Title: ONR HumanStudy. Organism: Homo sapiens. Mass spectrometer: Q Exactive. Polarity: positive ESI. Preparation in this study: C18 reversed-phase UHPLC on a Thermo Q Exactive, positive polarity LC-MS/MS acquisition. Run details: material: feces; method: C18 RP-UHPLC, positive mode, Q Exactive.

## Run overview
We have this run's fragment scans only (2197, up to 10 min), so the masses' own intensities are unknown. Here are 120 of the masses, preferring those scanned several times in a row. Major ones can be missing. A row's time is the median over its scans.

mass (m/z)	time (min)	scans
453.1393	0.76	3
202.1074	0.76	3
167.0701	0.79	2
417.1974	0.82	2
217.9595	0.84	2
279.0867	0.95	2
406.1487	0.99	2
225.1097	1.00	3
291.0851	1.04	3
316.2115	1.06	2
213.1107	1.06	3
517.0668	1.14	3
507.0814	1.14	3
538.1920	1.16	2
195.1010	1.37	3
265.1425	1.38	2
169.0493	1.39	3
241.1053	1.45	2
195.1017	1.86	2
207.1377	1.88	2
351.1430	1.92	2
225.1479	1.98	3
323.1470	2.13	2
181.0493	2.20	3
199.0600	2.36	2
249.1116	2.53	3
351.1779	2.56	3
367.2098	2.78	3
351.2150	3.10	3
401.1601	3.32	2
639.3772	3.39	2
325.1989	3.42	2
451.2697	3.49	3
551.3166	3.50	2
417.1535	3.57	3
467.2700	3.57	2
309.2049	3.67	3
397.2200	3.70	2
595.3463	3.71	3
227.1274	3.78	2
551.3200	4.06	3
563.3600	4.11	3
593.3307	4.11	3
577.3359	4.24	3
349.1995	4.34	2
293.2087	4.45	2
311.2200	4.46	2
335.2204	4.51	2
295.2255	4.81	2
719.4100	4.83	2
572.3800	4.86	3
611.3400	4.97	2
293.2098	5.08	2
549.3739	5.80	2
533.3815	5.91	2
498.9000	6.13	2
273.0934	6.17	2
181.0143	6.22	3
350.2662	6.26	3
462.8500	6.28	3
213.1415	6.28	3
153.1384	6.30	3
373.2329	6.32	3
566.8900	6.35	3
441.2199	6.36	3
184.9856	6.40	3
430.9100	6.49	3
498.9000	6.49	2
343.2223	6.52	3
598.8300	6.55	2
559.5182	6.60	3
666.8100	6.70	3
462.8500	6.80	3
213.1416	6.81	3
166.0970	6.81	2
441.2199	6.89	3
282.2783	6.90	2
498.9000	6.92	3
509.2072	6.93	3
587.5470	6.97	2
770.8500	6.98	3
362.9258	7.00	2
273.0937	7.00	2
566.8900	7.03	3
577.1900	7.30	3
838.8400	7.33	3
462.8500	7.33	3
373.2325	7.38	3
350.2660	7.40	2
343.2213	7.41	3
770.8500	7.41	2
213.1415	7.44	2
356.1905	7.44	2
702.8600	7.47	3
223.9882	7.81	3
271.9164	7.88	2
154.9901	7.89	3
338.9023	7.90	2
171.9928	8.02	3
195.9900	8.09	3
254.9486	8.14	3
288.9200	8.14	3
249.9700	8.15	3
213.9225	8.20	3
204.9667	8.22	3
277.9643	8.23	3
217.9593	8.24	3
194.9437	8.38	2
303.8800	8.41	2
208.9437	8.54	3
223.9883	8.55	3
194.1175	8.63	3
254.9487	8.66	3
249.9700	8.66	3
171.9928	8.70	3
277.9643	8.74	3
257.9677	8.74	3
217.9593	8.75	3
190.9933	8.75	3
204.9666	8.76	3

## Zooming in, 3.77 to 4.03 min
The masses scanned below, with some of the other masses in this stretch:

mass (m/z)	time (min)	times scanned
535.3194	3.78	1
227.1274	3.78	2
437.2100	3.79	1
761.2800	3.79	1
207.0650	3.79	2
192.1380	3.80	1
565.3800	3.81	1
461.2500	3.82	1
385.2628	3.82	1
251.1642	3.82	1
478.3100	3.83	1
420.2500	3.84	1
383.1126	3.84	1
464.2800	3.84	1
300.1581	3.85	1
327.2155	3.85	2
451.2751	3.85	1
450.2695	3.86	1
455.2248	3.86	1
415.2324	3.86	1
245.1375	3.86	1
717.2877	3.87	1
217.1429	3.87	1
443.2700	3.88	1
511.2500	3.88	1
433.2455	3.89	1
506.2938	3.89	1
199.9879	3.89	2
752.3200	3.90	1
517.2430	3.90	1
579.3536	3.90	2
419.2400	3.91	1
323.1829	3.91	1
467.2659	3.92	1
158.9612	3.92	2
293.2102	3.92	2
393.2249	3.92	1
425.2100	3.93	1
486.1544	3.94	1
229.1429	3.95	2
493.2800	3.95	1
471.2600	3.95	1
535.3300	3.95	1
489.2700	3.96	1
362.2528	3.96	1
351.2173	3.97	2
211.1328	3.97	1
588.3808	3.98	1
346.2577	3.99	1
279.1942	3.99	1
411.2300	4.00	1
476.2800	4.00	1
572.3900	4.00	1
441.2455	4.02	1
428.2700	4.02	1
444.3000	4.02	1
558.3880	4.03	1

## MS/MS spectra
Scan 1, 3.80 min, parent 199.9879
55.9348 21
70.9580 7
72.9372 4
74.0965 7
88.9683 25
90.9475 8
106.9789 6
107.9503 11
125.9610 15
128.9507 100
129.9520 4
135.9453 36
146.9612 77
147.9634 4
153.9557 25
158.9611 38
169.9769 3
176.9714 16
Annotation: Reads as inorganic or metal-containing ion.

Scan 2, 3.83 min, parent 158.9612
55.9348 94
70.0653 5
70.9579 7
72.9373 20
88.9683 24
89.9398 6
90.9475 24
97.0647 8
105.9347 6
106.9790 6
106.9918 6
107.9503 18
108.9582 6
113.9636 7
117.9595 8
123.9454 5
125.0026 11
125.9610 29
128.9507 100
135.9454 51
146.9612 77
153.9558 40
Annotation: Reads as inorganic or metal-containing ion.

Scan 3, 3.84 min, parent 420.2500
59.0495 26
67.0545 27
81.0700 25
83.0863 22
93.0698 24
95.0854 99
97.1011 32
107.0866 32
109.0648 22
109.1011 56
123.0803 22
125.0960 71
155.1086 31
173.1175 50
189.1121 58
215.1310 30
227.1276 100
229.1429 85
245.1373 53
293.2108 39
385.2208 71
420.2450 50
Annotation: By mass alone: 109.1011 C8H13+, 107.0866 C8H11+, 97.1011 C7H13+, 95.0854 C7H11+, 93.0698 C7H9+, 83.0863 C6H11+, 81.0700 C6H9+, 67.0545 C5H7+, 59.0495 C3H7O+. No formula scored well. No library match.

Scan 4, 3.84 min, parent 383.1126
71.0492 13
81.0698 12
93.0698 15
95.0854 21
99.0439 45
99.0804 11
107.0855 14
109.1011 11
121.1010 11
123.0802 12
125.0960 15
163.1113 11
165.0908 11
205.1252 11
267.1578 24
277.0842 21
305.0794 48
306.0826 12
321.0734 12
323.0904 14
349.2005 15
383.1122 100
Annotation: C21H19O7+; most likely C21H18O7 as [M+H]+. No structure assigned.
Peaks: 71.0492 C4H7O+; 81.0698 C6H9+; 93.0698 C7H9+; 95.0854 C7H11+; 99.0439 C5H7O2+; 99.0804 C6H11O+; 107.0855 C8H11+; 121.1010 C9H13+; 165.0908 C10H13O2+; 277.0842 C18H13O3+ (C3H6O4 lost); 305.0794 C19H13O4+ (C2H6O3 lost); 321.0734 C19H13O5+ (C2H6O2 lost); 323.0904 C19H15O5+ (C2H4O2 lost); 383.1122 C21H19O7+ (precursor)

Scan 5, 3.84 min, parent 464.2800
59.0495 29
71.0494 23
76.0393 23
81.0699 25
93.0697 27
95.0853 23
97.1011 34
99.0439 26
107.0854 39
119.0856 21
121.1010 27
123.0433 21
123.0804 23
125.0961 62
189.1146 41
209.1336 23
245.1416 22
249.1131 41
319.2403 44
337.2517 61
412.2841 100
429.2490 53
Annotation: Ranked ion formulas (unconfirmed): C29H38NO4+ 0.54; C26H42NO4S+ 0.27. Top candidate: [M+H]+ of C29H37NO4. Assuming C29H38NO4+: assigned product ions: 337.2517 C24H33O+, 319.2403 C24H31+, 249.1131 C14H17O4+, 209.1336 C16H17+, 123.0433 C7H7O2+, 121.1010 C9H13+, 119.0856 C9H11+, 107.0854 C8H11+, 99.0439 C5H7O2+, 97.1011 C7H13+, 95.0853 C7H11+, 93.0697 C7H9+, 81.0699 C6H9+, 76.0393 C2H6NO2+, 71.0494 C4H7O+, 59.0495 C3H7O+. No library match.

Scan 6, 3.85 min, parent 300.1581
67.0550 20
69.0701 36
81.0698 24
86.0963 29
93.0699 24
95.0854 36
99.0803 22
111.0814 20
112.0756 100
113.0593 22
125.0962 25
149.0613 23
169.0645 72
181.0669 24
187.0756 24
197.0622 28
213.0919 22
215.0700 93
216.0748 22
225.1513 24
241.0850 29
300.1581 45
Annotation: Losses from the precursor: C3H9N to 241.0850. Ranked ion formulas (unconfirmed): C18H22NO3+ 0.69. Top candidate: [M+H]+ of C18H21NO3. Assuming C18H22NO3+: peaks explained: 241.0850 C15H13O3+, 215.0700 C13H11O3+, 213.0919 C14H13O2+, 187.0756 C12H11O2+, 169.0645 C12H9O+, 113.0593 C6H9O2+, 112.0756 C6H10NO+, 111.0814 C7H11O+, 99.0803 C6H11O+, 95.0854 C7H11+, 93.0699 C7H9+, 86.0963 C5H12N+, 81.0698 C6H9+, 69.0701 C5H9+, 67.0550 C5H7+. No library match.

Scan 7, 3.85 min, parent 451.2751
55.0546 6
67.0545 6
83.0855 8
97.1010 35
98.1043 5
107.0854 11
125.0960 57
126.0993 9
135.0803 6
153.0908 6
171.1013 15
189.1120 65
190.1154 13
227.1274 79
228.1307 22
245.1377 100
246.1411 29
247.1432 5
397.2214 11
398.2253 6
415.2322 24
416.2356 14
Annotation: Best ion formula, uncertain: C21H40NO9+.

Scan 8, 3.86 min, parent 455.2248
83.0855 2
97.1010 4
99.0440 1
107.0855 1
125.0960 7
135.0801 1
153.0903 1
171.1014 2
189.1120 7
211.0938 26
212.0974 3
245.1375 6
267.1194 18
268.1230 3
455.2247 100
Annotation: Best ion formula, uncertain: C21H36NaO9+.
Peaks: 83.0855 C6H11+; 97.1010 C7H13+; 107.0855 C8H11+; 135.0801 C9H11O+; 171.1014 C9H15O3+; 189.1120 C9H17O4+; 211.0938 C9H16NaO4+; 267.1194 C12H20NaO5+ (C9H16O4 lost); 455.2247 C21H36NaO9+ (precursor)

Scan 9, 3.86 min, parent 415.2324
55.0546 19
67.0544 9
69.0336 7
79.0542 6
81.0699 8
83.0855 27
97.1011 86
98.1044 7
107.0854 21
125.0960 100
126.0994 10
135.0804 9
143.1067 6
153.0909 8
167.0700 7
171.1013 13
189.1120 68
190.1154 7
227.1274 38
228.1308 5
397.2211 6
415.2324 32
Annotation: Ion formula C21H35O8+; adduct and structure open.
Peaks: 55.0546 C4H7+; 67.0544 C5H7+; 69.0336 C4H5O+; 79.0542 C6H7+; 81.0699 C6H9+; 83.0855 C6H11+; 97.1011 C7H13+; 107.0854 C8H11+; 135.0804 C9H11O+; 143.1067 C8H15O2+; 153.0909 C9H13O2+; 167.0700 C9H11O3+; 171.1013 C9H15O3+; 189.1120 C9H17O4+; 227.1274 C12H19O4+ (C9H16O4 lost); 397.2211 C21H33O7+ (H2O lost); 415.2324 C21H35O8+ (precursor)

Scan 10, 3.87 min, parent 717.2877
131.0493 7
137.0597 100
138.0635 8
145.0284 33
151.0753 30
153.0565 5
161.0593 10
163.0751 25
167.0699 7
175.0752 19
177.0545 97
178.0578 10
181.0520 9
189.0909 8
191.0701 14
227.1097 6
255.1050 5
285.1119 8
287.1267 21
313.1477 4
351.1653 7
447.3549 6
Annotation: C40H45O12+; most likely C40H44O12 as [M+H]+. No structure assigned.
Peaks: 131.0493 C9H7O+; 137.0597 C8H9O2+; 145.0284 C9H5O2+; 151.0753 C9H11O2+; 161.0593 C10H9O2+; 163.0751 C10H11O2+; 167.0699 C9H11O3+; 175.0752 C11H11O2+; 177.0545 C10H9O3+; 189.0909 C12H13O2+; 191.0701 C11H11O3+; 285.1119 C17H17O4+; 287.1267 C17H19O4+; 313.1477 C12H25O9+; 351.1653 C15H27O9+

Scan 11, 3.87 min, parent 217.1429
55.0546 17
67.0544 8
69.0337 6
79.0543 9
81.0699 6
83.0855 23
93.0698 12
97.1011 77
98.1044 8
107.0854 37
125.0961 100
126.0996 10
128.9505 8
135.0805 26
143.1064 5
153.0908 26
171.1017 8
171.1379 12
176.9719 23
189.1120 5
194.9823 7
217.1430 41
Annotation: [M+H]+ of C11H20O4; best candidate, uncertain: azelaic acid monoethyl ester, CCOC(=O)CCCCCCCC(=O)O.
Peaks: 55.0546 C4H7+ (C7H14O4 lost); 67.0544 C5H7+ (C6H14O4 lost); 69.0337 C4H5O+ (C7H16O3 lost); 79.0543 C6H7+; 81.0699 C6H9+ (C5H12O4 lost); 83.0855 C6H11+ (C5H10O4 lost); 93.0698 C7H9+; 97.1011 C7H13+ (C4H8O4 lost); 107.0854 C8H11+; 135.0805 C9H11O+; 143.1064 C8H15O2+ (C3H6O2 lost); 153.0908 C9H13O2+; 171.1017 C9H15O3+ (C2H6O lost); 171.1379 C10H19O2+ (CH2O2 lost); 189.1120 C9H17O4+ (C2H4 lost); 217.1430 C11H21O4+ (precursor)
Candidates for C11H20O4 [M+H]+, with the chance of each: azelaic acid monoethyl ester, CCOC(=O)CCCCCCCC(=O)O (54%); Undecanedioic acid, O=C(O)CCCCCCCCCC(=O)O (3%); none of these (43%)

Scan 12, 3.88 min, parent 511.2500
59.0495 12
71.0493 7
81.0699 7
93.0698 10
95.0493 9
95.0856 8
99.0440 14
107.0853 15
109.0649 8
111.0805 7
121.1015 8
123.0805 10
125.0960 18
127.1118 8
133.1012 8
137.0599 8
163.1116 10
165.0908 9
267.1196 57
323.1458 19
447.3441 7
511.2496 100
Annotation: Best ion formula, uncertain: C24H40NaO10+.
Peaks: 59.0495 C3H7O+; 71.0493 C4H7O+; 81.0699 C6H9+; 93.0698 C7H9+; 95.0493 C6H7O+; 95.0856 C7H11+; 99.0440 C5H7O2+; 107.0853 C8H11+; 109.0649 C7H9O+; 111.0805 C7H11O+; 121.1015 C9H13+; 127.1118 C8H15O+; 133.1012 C10H13+; 137.0599 C8H9O2+; 163.1116 C11H15O+; 165.0908 C10H13O2+; 267.1196 C12H20NaO5+; 323.1458 C15H24NaO6+ (C9H16O4 lost); 511.2496 C24H40NaO10+ (precursor)

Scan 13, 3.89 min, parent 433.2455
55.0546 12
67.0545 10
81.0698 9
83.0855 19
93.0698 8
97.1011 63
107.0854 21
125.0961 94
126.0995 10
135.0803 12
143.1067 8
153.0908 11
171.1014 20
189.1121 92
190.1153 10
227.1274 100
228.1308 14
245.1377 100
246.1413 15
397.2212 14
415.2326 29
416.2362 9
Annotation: Probably not a sample metabolite as such: magnesium adduct ion, MgC18H39N3O5S+.

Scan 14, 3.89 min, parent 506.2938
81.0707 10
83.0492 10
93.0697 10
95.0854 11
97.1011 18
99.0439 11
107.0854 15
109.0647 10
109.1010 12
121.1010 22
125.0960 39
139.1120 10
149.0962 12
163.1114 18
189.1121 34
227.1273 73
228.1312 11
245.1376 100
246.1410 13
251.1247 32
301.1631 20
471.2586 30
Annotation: Best ion formula, uncertain: C24H44NO10+.
Peaks: 81.0707 C6H9+; 83.0492 C5H7O+; 93.0697 C7H9+; 95.0854 C7H11+; 97.1011 C7H13+; 99.0439 C5H7O2+; 107.0854 C8H11+; 109.0647 C7H9O+; 109.1010 C8H13+; 121.1010 C9H13+; 139.1120 C9H15O+; 149.0962 C10H13O+; 163.1114 C11H15O+; 189.1121 C9H17O4+; 227.1273 C12H19O4+; 245.1376 C12H21O5+; 301.1631 C15H25O6+; 471.2586 C24H39O9+ (H2O + NH3 lost)

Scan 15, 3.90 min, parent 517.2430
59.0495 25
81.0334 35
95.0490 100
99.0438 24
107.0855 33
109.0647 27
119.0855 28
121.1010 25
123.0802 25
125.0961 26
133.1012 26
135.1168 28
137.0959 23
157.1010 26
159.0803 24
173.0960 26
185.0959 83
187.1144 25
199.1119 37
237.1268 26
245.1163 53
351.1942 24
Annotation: C28H37O9+; most likely C28H36O9 as [M+H]+. No structure assigned.
Peaks: 59.0495 C3H7O+; 81.0334 C5H5O+; 95.0490 C6H7O+; 99.0438 C5H7O2+; 107.0855 C8H11+; 109.0647 C7H9O+; 119.0855 C9H11+; 121.1010 C9H13+; 133.1012 C10H13+; 135.1168 C10H15+; 137.0959 C9H13O+; 157.1010 C12H13+; 159.0803 C11H11O+; 173.0960 C12H13O+; 185.0959 C13H13O+; 199.1119 C14H15O+; 237.1268 C17H17O+; 245.1163 C15H17O3+; 351.1942 C23H27O3+ (C5H10O6 lost)

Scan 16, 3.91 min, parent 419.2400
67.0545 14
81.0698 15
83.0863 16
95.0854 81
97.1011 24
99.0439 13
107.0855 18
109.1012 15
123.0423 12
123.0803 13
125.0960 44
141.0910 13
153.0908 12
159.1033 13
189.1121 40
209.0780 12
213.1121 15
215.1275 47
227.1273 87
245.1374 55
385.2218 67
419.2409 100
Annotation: By mass alone: 109.1012 C8H13+, 107.0855 C8H11+, 97.1011 C7H13+, 95.0854 C7H11+, 83.0863 C6H11+, 81.0698 C6H9+, 67.0545 C5H7+. No formula scored well. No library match.

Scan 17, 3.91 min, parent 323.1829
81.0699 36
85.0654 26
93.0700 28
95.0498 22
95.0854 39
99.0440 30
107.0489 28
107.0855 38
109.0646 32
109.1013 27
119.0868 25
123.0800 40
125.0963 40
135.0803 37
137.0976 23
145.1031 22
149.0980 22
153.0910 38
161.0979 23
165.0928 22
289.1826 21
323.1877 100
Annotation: Best ion formula, uncertain: C18H27O5+. A better scan would help confirm this.
Peaks: 81.0699 C6H9+; 85.0654 C5H9O+; 93.0700 C7H9+; 95.0498 C6H7O+; 95.0854 C7H11+; 99.0440 C5H7O2+; 107.0489 C7H7O+; 107.0855 C8H11+; 109.0646 C7H9O+; 109.1013 C8H13+; 119.0868 C9H11+; 135.0803 C9H11O+ (C9H16O4 lost); 153.0910 C9H13O2+ (C9H14O3 lost); 323.1877 C18H27O5+ (precursor)

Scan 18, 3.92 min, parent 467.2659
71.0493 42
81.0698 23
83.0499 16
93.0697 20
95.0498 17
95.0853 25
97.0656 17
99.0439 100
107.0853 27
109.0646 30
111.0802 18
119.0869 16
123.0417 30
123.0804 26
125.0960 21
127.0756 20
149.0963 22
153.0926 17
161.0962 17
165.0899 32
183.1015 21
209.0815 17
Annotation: By mass alone: 107.0853 C8H11+, 97.0656 C6H9O+, 95.0853 C7H11+, 95.0498 C6H7O+, 93.0697 C7H9+, 83.0499 C5H7O+, 81.0698 C6H9+. Ranked ion formulas (unconfirmed): C25H39O8+ 0.22. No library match.

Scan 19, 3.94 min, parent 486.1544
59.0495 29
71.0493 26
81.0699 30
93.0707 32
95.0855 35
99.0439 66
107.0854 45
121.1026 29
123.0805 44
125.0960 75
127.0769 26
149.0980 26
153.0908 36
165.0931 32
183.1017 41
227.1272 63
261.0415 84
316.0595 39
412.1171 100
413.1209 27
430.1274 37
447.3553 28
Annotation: By mass alone: 107.0854 C8H11+, 95.0855 C7H11+, 93.0707 C7H9+, 81.0699 C6H9+, 59.0495 C3H7O+. No formula scored well. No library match.

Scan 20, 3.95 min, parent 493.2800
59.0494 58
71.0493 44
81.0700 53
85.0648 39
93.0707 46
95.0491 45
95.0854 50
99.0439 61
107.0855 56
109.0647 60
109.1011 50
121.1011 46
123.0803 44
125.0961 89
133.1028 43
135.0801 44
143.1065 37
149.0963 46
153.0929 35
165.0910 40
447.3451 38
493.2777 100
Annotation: By mass alone: 121.1011 C9H13+, 109.1011 C8H13+, 107.0855 C8H11+, 95.0854 C7H11+, 93.0707 C7H9+, 81.0700 C6H9+, 59.0494 C3H7O+. Ranked ion formulas (unconfirmed): C27H41O8+ 0.34. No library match.

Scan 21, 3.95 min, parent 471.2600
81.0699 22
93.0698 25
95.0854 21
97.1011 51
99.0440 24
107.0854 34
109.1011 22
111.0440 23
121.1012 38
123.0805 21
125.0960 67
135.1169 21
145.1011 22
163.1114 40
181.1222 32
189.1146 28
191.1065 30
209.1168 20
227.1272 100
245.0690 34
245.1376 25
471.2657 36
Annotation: Best ion formula, uncertain: C24H39O9+.
Peaks: 81.0699 C6H9+; 93.0698 C7H9+; 95.0854 C7H11+; 97.1011 C7H13+; 99.0440 C5H7O2+; 107.0854 C8H11+; 109.1011 C8H13+; 111.0440 C6H7O2+; 121.1012 C9H13+; 135.1169 C10H15+; 145.1011 C11H13+; 163.1114 C11H15O+; 181.1222 C11H17O2+; 191.1065 C12H15O2+; 209.1168 C12H17O3+; 227.1272 C12H19O4+; 245.1376 C12H21O5+

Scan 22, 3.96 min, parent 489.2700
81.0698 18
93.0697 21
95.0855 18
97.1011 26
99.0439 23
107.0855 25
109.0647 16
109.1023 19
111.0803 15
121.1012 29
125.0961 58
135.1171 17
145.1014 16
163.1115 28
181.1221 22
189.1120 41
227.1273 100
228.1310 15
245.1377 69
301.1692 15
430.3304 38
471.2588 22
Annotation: Ion formula C24H41O10+; adduct and structure open.
Peaks: 81.0698 C6H9+; 93.0697 C7H9+; 95.0855 C7H11+; 97.1011 C7H13+; 99.0439 C5H7O2+; 107.0855 C8H11+; 109.0647 C7H9O+; 109.1023 C8H13+; 111.0803 C7H11O+; 121.1012 C9H13+; 135.1171 C10H15+; 145.1014 C11H13+; 163.1115 C11H15O+; 181.1221 C11H17O2+; 189.1120 C9H17O4+; 227.1273 C12H19O4+; 245.1377 C12H21O5+; 471.2588 C24H39O9+ (H2O lost)

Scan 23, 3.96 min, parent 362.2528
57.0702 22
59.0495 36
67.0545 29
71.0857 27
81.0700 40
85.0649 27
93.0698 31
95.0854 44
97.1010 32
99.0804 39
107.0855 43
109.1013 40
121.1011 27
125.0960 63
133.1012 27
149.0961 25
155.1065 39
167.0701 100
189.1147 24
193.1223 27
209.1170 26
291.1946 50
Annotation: Ion formula C18H36NO6+; adduct and structure open.
Peaks: 57.0702 C4H9+; 59.0495 C3H7O+; 67.0545 C5H7+; 71.0857 C5H11+; 81.0700 C6H9+; 85.0649 C5H9O+; 93.0698 C7H9+; 95.0854 C7H11+; 97.1010 C7H13+; 99.0804 C6H11O+; 107.0855 C8H11+; 109.1013 C8H13+; 121.1011 C9H13+; 133.1012 C10H13+; 149.0961 C10H13O+; 155.1065 C9H15O2+; 167.0701 C9H11O3+; 193.1223 C12H17O2+; 291.1946 C18H27O3+

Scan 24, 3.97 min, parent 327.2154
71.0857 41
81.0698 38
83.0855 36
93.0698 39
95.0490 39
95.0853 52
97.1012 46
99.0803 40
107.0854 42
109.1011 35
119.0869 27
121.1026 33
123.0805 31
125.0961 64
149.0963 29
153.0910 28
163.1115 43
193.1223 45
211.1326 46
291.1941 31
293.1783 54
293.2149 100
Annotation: Best ion formula, uncertain: C18H31O5+.
Peaks: 71.0857 C5H11+; 81.0698 C6H9+; 83.0855 C6H11+; 93.0698 C7H9+; 95.0490 C6H7O+; 95.0853 C7H11+; 97.1012 C7H13+; 99.0803 C6H11O+; 107.0854 C8H11+; 109.1011 C8H13+; 149.0963 C10H13O+ (C8H18O4 lost); 153.0910 C9H13O2+ (C9H18O3 lost); 163.1115 C11H15O+ (C7H16O4 lost); 193.1223 C12H17O2+ (C6H14O3 lost); 211.1326 C12H19O3+ (C6H12O2 lost); 291.1941 C18H27O3+ (2 H2O lost)

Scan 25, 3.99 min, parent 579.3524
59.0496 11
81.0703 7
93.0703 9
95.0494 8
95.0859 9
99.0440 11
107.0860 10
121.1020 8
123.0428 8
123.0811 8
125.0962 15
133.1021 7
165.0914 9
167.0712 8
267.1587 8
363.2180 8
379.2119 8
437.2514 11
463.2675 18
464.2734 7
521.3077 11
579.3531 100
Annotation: Best ion formula, uncertain: C32H51O9+.
Peaks: 59.0496 C3H7O+; 81.0703 C6H9+; 93.0703 C7H9+; 95.0494 C6H7O+; 95.0859 C7H11+; 99.0440 C5H7O2+; 107.0860 C8H11+; 121.1020 C9H13+; 123.0428 C7H7O2+; 133.1021 C10H13+; 165.0914 C10H13O2+; 167.0712 C9H11O3+; 267.1587 C15H23O4+; 363.2180 C21H31O5+; 379.2119 C21H31O6+; 437.2514 C24H37O7+ (C8H14O2 lost); 463.2675 C26H39O7+ (C6H12O2 lost); 521.3077 C29H45O8+ (C3H6O lost); 579.3531 C32H51O9+ (precursor)

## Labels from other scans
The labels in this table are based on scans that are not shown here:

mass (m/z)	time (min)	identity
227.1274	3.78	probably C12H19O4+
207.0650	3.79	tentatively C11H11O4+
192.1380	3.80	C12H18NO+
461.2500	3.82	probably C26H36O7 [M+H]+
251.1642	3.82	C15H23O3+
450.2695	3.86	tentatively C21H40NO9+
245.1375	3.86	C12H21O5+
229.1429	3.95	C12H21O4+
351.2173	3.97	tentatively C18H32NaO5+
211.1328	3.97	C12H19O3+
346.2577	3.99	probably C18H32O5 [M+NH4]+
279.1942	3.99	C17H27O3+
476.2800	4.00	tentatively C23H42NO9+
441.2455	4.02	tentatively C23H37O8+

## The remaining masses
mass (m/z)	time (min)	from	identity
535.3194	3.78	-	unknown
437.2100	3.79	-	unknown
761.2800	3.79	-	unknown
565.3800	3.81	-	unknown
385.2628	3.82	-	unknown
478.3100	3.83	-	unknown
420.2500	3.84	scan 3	unknown
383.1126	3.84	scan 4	probably C21H18O7 [M+H]+
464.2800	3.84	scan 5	unknown
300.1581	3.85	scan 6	unknown
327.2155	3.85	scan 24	tentatively C18H31O5+
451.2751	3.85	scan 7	perhaps an isotope peak of C21H40NO9+
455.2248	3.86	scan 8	tentatively C21H36NaO9+
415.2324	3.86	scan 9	C21H35O8+
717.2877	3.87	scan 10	probably C40H44O12 [M+H]+
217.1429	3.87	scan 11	tentatively azelaic acid monoethyl ester, C11H20O4 [M+H]+
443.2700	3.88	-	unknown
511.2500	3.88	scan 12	tentatively C24H40NaO10+
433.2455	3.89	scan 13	probably a magnesium adduct ion
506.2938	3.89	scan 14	tentatively C24H44NO10+
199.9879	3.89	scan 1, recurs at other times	probably an inorganic or metal-containing ion (perhaps background, or a peak's tail)
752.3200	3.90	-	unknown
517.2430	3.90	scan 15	probably C28H36O9 [M+H]+
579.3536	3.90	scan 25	tentatively C32H51O9+
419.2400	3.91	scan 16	unknown
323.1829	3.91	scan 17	tentatively C18H27O5+
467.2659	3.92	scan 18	unknown
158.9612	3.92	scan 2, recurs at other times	probably an inorganic or metal-containing ion (perhaps background, or a peak's tail)
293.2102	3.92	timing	probably [M+H-2H2O]+ of the molecule that gives 346.2577 (C18H32O5)
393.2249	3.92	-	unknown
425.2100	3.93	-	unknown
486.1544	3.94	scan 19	unknown
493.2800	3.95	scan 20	unknown
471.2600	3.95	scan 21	tentatively C24H39O9+
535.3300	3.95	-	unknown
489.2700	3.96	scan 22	C24H41O10+
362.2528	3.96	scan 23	C18H36NO6+
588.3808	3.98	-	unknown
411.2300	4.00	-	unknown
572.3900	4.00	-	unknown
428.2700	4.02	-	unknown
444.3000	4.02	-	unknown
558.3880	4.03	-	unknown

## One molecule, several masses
- At 3.99 min, 2 masses probably come from one molecule, C18H32O5: 346.2577 [M+NH4]+ and 293.2102 [M+H-2H2O]+.